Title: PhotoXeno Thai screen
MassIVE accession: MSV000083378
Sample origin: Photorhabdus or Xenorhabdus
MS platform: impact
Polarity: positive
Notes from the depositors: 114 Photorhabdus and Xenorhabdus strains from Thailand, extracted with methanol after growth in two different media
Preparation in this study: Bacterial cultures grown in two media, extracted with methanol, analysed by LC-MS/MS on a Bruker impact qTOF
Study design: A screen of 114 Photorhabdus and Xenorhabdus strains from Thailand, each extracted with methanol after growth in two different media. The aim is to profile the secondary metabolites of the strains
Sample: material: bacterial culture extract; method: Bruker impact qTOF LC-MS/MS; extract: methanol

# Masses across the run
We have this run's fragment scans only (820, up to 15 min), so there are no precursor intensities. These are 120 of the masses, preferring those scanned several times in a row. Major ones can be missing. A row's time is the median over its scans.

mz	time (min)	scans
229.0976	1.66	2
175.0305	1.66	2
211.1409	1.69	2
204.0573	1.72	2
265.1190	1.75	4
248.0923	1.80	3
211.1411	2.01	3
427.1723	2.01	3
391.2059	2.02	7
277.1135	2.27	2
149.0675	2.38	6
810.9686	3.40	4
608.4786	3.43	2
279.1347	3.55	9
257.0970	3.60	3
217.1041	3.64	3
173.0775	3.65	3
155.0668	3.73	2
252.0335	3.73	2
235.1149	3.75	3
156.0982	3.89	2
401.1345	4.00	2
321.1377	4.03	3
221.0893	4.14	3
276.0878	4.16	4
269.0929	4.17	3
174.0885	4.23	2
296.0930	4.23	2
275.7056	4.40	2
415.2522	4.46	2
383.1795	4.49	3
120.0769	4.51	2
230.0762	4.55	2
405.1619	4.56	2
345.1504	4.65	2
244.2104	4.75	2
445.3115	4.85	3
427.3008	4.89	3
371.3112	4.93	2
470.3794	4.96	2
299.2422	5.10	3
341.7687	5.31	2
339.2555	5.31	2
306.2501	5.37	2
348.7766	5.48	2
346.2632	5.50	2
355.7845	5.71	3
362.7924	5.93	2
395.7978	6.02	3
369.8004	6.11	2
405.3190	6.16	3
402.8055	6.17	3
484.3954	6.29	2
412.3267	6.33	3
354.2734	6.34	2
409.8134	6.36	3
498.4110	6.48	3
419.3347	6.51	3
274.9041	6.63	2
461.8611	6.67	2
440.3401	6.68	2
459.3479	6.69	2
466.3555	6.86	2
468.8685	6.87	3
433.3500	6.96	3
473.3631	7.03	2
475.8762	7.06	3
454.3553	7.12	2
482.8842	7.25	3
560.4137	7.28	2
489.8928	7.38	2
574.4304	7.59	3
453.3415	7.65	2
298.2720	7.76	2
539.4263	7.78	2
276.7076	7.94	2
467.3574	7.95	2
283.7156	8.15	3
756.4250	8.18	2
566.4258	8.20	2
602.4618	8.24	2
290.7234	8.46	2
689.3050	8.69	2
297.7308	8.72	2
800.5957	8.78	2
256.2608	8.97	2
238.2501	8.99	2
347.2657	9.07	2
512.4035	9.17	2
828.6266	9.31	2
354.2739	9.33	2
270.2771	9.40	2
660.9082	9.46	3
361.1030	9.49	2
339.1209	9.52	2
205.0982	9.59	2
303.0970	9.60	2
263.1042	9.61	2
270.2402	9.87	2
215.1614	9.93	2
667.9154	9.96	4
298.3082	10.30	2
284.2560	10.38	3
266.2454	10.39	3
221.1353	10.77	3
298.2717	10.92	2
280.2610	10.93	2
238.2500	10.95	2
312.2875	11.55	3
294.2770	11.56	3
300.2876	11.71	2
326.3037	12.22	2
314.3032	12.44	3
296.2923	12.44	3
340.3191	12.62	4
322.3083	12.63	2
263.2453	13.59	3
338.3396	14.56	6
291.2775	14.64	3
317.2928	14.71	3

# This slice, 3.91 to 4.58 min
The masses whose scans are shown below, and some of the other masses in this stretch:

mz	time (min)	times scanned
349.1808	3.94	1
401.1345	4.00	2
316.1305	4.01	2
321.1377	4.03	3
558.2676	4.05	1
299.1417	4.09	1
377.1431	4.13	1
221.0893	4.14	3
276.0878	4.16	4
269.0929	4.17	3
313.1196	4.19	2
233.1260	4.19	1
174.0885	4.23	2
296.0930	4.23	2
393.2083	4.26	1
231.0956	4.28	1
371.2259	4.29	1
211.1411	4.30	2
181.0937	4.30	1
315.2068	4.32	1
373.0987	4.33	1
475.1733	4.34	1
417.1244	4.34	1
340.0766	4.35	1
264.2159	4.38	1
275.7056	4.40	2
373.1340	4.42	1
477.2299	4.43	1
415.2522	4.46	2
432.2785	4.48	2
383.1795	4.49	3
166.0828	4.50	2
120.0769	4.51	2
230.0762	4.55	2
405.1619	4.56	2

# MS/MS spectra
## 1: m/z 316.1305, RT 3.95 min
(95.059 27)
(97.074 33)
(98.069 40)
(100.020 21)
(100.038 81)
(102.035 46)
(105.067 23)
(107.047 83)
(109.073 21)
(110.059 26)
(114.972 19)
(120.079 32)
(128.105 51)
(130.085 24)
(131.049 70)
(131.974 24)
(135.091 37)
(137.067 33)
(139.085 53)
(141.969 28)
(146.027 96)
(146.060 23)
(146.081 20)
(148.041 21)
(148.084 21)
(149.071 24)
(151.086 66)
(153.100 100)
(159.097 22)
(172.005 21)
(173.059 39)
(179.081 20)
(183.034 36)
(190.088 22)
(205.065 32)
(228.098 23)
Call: Ranked ion formulas (unconfirmed): C13H22N3O4S+, score 0.40. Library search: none.

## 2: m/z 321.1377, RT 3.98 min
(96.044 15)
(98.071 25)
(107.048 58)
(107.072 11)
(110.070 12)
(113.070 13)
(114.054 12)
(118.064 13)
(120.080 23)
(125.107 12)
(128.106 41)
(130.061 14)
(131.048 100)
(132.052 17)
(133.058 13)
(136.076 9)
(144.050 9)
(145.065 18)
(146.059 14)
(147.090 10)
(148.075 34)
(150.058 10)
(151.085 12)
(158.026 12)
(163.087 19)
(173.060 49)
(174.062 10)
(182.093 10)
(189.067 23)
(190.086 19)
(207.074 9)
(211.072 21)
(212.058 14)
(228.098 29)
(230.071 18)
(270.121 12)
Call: Ranked ion formulas (unconfirmed): C13H26N2O3PS+, score 0.15. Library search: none.

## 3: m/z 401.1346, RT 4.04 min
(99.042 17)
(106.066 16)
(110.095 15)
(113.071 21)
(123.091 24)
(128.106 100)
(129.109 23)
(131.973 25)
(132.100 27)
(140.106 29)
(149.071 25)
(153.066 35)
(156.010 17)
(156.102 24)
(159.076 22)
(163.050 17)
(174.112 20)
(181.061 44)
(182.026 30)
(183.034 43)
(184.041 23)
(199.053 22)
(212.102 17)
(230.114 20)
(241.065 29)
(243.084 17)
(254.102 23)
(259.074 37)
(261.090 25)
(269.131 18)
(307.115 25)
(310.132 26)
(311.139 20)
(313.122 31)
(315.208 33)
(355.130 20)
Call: Neutral losses: CH2O2 to 355.130. Low-mass fragments fit 113.071 C5H9N2O+. Ranked ion formulas (unconfirmed): C17H25N2O7S+, score 0.23. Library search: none.

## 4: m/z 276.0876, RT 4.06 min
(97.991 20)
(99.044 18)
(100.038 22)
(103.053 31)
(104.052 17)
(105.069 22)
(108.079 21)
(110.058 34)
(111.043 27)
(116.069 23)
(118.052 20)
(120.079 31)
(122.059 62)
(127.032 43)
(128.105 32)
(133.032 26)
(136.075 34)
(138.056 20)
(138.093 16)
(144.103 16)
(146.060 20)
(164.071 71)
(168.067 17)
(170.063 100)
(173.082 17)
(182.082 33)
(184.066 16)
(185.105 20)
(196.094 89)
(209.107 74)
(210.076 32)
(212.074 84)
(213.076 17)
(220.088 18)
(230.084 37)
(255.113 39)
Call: Probably not a sample metabolite as such: calcium adduct ion, CaC13H18NO3+. Estimated probability 0.55.

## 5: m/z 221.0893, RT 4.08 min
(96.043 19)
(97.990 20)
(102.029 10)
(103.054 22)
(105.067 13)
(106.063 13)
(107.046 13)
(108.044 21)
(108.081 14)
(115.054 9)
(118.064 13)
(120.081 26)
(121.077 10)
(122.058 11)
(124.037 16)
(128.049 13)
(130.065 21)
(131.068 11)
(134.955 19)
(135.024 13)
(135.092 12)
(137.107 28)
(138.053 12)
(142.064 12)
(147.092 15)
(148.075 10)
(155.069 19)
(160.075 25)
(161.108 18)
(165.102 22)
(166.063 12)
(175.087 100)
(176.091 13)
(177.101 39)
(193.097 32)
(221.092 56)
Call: Ion formula probably C11H13N2O3+. Estimated probability 0.56.
Peak assignments: 221.092 precursor; 193.097 C10H13N2O2+; 177.101 C10H13N2O+; 175.087 C10H11N2O+; 165.102 C9H13N2O+; 160.075 C10H10NO+; 155.069 C8H11O3+; 148.075 C9H10NO+; 147.092 C9H11N2+; 142.064 C10H8N+; 138.053 C7H8NO2+; 137.107 C8H13N2+; 135.092 C8H11N2+; 130.065 C9H8N+; 128.049 C9H6N+; 124.037 C6H6NO2+; 122.058 C7H8NO+; 121.077 C7H9N2+; 120.081 C8H10N+; 118.064 C8H8N+; 115.054 C9H7+; 108.081 C7H10N+; 108.044 C6H6NO+; 107.046 C2H7N2O3+; 106.063 C7H8N+; 103.054 C8H7+; 96.043 C5H6NO+

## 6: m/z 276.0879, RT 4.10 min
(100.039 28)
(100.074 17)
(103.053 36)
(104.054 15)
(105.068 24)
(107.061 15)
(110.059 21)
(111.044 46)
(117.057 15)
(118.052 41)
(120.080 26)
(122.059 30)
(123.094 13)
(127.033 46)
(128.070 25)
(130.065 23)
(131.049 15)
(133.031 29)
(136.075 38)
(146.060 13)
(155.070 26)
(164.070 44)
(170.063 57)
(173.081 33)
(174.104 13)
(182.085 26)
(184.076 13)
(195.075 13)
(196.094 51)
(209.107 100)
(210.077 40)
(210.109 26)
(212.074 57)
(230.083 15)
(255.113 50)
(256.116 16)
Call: Probably not a sample metabolite as such: calcium adduct ion, CaC13H18NO3+. Estimated probability 0.55.

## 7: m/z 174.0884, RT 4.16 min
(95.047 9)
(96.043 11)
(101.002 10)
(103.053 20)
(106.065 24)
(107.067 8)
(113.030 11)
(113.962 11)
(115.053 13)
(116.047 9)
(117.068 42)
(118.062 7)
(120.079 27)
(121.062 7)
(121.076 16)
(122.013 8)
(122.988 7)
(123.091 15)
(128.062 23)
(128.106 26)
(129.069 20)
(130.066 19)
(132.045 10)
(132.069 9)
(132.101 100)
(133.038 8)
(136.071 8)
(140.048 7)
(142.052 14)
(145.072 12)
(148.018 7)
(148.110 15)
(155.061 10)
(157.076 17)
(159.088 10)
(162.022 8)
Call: Ion formula probably C11H12NO+. Possibly formed in the source. Much of the strong signal is not assigned to this ion.

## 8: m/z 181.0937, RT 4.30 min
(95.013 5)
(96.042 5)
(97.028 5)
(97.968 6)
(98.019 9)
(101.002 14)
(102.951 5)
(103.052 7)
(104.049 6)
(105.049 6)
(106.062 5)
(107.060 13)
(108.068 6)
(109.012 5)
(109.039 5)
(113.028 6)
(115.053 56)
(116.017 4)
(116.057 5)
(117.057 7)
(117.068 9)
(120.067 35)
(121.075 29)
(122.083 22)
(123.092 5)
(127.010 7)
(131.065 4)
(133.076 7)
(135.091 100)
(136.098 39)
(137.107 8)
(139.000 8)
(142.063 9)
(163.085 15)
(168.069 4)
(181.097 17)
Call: Ion formula probably C9H13N2O2+. Estimated probability 0.87.
Peak assignments: 181.097 precursor; 163.085 C9H11N2O+; 137.107 C8H13N2+; 135.091 C8H11N2+; 133.076 C8H9N2+; 123.092 C7H11N2+; 121.075 C7H9N2+; 109.039 C5H5N2O+; 107.060 C6H7N2+; 104.049 C7H6N+; 103.052 C8H7+; 97.028 C5H5O2+; 96.042 C5H6NO+; 95.013 C5H3O2+

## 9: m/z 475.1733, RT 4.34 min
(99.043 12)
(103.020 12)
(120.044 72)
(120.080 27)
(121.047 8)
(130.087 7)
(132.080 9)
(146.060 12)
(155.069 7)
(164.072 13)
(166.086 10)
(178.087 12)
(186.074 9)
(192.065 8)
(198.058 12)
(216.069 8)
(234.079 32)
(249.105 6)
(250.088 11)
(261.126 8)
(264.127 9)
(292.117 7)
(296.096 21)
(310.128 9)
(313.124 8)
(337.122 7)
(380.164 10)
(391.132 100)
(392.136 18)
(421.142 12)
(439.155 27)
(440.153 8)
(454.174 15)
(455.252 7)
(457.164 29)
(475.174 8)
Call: Neutral losses: H2O to 457.164, 2 H2O to 439.155, 3 H2O to 421.142. Low-mass fragments fit 130.087 C6H12NO2+. Ranked ion formulas (unconfirmed): C20H31N2O9S+, score 0.17. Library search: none.

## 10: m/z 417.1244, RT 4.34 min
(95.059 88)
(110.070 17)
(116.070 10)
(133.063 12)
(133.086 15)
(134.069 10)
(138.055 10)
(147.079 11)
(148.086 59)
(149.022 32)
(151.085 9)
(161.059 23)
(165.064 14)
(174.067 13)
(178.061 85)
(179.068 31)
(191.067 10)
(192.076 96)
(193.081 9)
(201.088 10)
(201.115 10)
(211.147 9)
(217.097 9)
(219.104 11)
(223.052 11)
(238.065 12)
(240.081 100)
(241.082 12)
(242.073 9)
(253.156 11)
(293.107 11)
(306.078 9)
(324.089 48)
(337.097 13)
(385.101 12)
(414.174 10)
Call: Neutral losses: CH4O to 385.101. Low-mass fragments fit 116.070 C5H10NO2+. No formula scored well. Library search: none.

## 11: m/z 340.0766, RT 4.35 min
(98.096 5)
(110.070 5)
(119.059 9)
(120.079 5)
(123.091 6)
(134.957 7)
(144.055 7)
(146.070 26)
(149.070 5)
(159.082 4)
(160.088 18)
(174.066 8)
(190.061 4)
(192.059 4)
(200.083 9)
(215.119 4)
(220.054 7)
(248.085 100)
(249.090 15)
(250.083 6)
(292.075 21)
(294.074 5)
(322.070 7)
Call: Neutral losses: CH4S to 292.075. Ranked ion formulas (unconfirmed): C10H18N3O8S+, score 0.22. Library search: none.

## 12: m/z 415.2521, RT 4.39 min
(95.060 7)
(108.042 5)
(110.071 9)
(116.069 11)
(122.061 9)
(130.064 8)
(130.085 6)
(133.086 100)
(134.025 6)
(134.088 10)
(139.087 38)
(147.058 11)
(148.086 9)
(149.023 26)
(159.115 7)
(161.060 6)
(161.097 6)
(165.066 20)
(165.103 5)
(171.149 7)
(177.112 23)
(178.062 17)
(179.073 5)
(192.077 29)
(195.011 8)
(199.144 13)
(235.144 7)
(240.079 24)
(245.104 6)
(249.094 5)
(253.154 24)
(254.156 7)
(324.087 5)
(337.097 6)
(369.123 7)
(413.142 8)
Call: [M+H]+ of C18H38O10; a weak lead is Nonaethylene glycol, OCCOCCOCCOCCOCCOCCOCCOCCOCCO or something close to it. Another ion of the same compound would help confirm this. Estimated probability 0.50.
Peak assignments: 195.011 C5H7O8+; 177.112 C8H17O4+; 161.097 C11H13O+; 161.060 C10H9O2+; 159.115 C12H15+; 149.023 C8H5O3+; 133.086 C6H13O3+

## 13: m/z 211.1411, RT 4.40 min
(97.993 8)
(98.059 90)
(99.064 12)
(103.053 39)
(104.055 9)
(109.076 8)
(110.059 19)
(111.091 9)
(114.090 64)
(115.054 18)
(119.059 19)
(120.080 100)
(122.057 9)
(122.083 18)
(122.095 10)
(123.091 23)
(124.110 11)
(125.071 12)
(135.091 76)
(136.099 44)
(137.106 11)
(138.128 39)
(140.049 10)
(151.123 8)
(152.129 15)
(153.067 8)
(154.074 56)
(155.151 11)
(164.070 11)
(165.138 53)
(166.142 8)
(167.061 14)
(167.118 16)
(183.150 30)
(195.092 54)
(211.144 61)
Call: Ion formula probably C11H19N2O2+. Estimated probability 0.69.
Peak assignments: 211.144 precursor; 183.150 C10H19N2O+; 167.118 C9H15N2O+; 165.138 C10H17N2+; 155.151 C9H19N2+; 151.123 C9H15N2+; 138.128 C9H16N+; 137.106 C8H13N2+; 135.091 C8H11N2+; 125.071 C6H9N2O+; 124.110 C8H14N+; 123.091 C7H11N2+; 122.095 C8H12N+; 122.057 C7H8NO+; 120.080 C8H10N+; 115.054 C9H7+; 114.090 C6H12NO+; 111.091 C6H11N2+; 110.059 C6H8NO+; 109.076 C6H9N2+; 103.053 C8H7+; 98.059 C5H8NO+

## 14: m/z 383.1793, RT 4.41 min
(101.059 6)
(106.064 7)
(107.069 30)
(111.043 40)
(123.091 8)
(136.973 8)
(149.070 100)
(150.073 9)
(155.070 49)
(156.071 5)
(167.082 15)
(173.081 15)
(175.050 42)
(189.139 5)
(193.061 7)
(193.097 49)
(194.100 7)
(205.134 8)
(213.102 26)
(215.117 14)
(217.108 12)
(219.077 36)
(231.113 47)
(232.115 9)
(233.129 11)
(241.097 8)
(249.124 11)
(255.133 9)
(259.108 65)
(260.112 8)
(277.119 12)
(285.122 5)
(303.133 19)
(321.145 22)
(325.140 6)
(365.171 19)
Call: Neutral losses: H2O to 365.171. Low-mass fragments fit 107.069 C4H11O3+. No formula scored well. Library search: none.

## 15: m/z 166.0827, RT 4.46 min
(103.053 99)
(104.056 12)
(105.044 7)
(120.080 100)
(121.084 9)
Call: [M+H]+ of C9H11NO2: Phenylalanine, NC(Cc1ccccc1)C(=O)O. Estimated probability 0.92. Likely class: Carboxylic acids and derivatives.
Candidates for C9H11NO2 [M+H]+, with the chance of each: 92% Phenylalanine, NC(Cc1ccccc1)C(=O)O; 8% something else
Peak assignments: 120.080 C8H10N+ phenylalanine immonium; 103.053 C8H7+

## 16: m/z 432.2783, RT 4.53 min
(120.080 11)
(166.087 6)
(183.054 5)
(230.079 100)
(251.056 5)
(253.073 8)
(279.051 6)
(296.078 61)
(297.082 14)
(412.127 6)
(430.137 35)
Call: Comes out with scan 12, and together they fit one molecule, C18H38O10, as [M+H]+ there and [M+NH4]+ here. The ion is then C18H42NO10+.

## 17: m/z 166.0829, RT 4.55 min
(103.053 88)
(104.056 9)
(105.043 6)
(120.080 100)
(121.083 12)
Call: [M+H]+ of C9H11NO2: Phenylalanine, NC(Cc1ccccc1)C(=O)O. Estimated probability 0.93.
Candidates for C9H11NO2 [M+H]+, with the chance of each: 93% Phenylalanine, NC(Cc1ccccc1)C(=O)O; 7% something else
Peak assignments: 120.080 C8H10N+ phenylalanine immonium; 103.053 C8H7+

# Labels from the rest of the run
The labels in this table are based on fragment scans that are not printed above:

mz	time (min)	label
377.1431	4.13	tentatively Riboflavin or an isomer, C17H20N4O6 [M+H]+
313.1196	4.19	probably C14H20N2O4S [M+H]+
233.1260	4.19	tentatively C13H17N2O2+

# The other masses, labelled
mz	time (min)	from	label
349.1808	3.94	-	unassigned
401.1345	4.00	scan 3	unassigned
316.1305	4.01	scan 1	unassigned
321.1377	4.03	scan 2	unassigned
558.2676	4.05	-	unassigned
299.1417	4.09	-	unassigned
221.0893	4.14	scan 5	tentatively C11H13N2O3+
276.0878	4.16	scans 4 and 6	probably a calcium adduct ion
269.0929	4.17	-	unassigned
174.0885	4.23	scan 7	tentatively C11H12NO+ (the spectrum may be mixed)
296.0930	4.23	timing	probably [M+H-NH3]+ of the molecule that gives 313.1196 (C14H20N2O4S)
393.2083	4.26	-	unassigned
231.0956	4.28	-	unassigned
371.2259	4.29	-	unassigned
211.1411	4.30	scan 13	tentatively C11H19N2O2+
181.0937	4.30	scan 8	tentatively C9H13N2O2+
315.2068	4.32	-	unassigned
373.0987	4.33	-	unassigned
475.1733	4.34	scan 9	unassigned
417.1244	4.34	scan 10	unassigned
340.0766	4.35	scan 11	unassigned
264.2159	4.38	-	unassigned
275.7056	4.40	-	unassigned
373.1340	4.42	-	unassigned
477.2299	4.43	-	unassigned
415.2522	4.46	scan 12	tentatively Nonaethylene glycol or an isomer, C18H38O10 [M+H]+, usually a lab contaminant
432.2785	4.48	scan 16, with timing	probably [M+NH4]+ of the molecule that gives 415.2522 (tentatively Nonaethylene glycol or an isomer), usually a lab contaminant
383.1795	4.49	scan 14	unassigned
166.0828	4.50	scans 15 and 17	Phenylalanine, C9H11NO2 [M+H]+
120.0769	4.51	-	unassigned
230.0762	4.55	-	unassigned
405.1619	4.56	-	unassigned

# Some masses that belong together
- At 4.19 min, 2 masses probably come from one molecule, C14H20N2O4S: 313.1196 [M+H]+ and 296.0930 [M+H-NH3]+.
- At 4.46 min, 2 masses probably come from one molecule, tentatively Nonaethylene glycol or an isomer (C18H38O10), usually a lab contaminant: 415.2522 [M+H]+ and 432.2785 [M+NH4]+.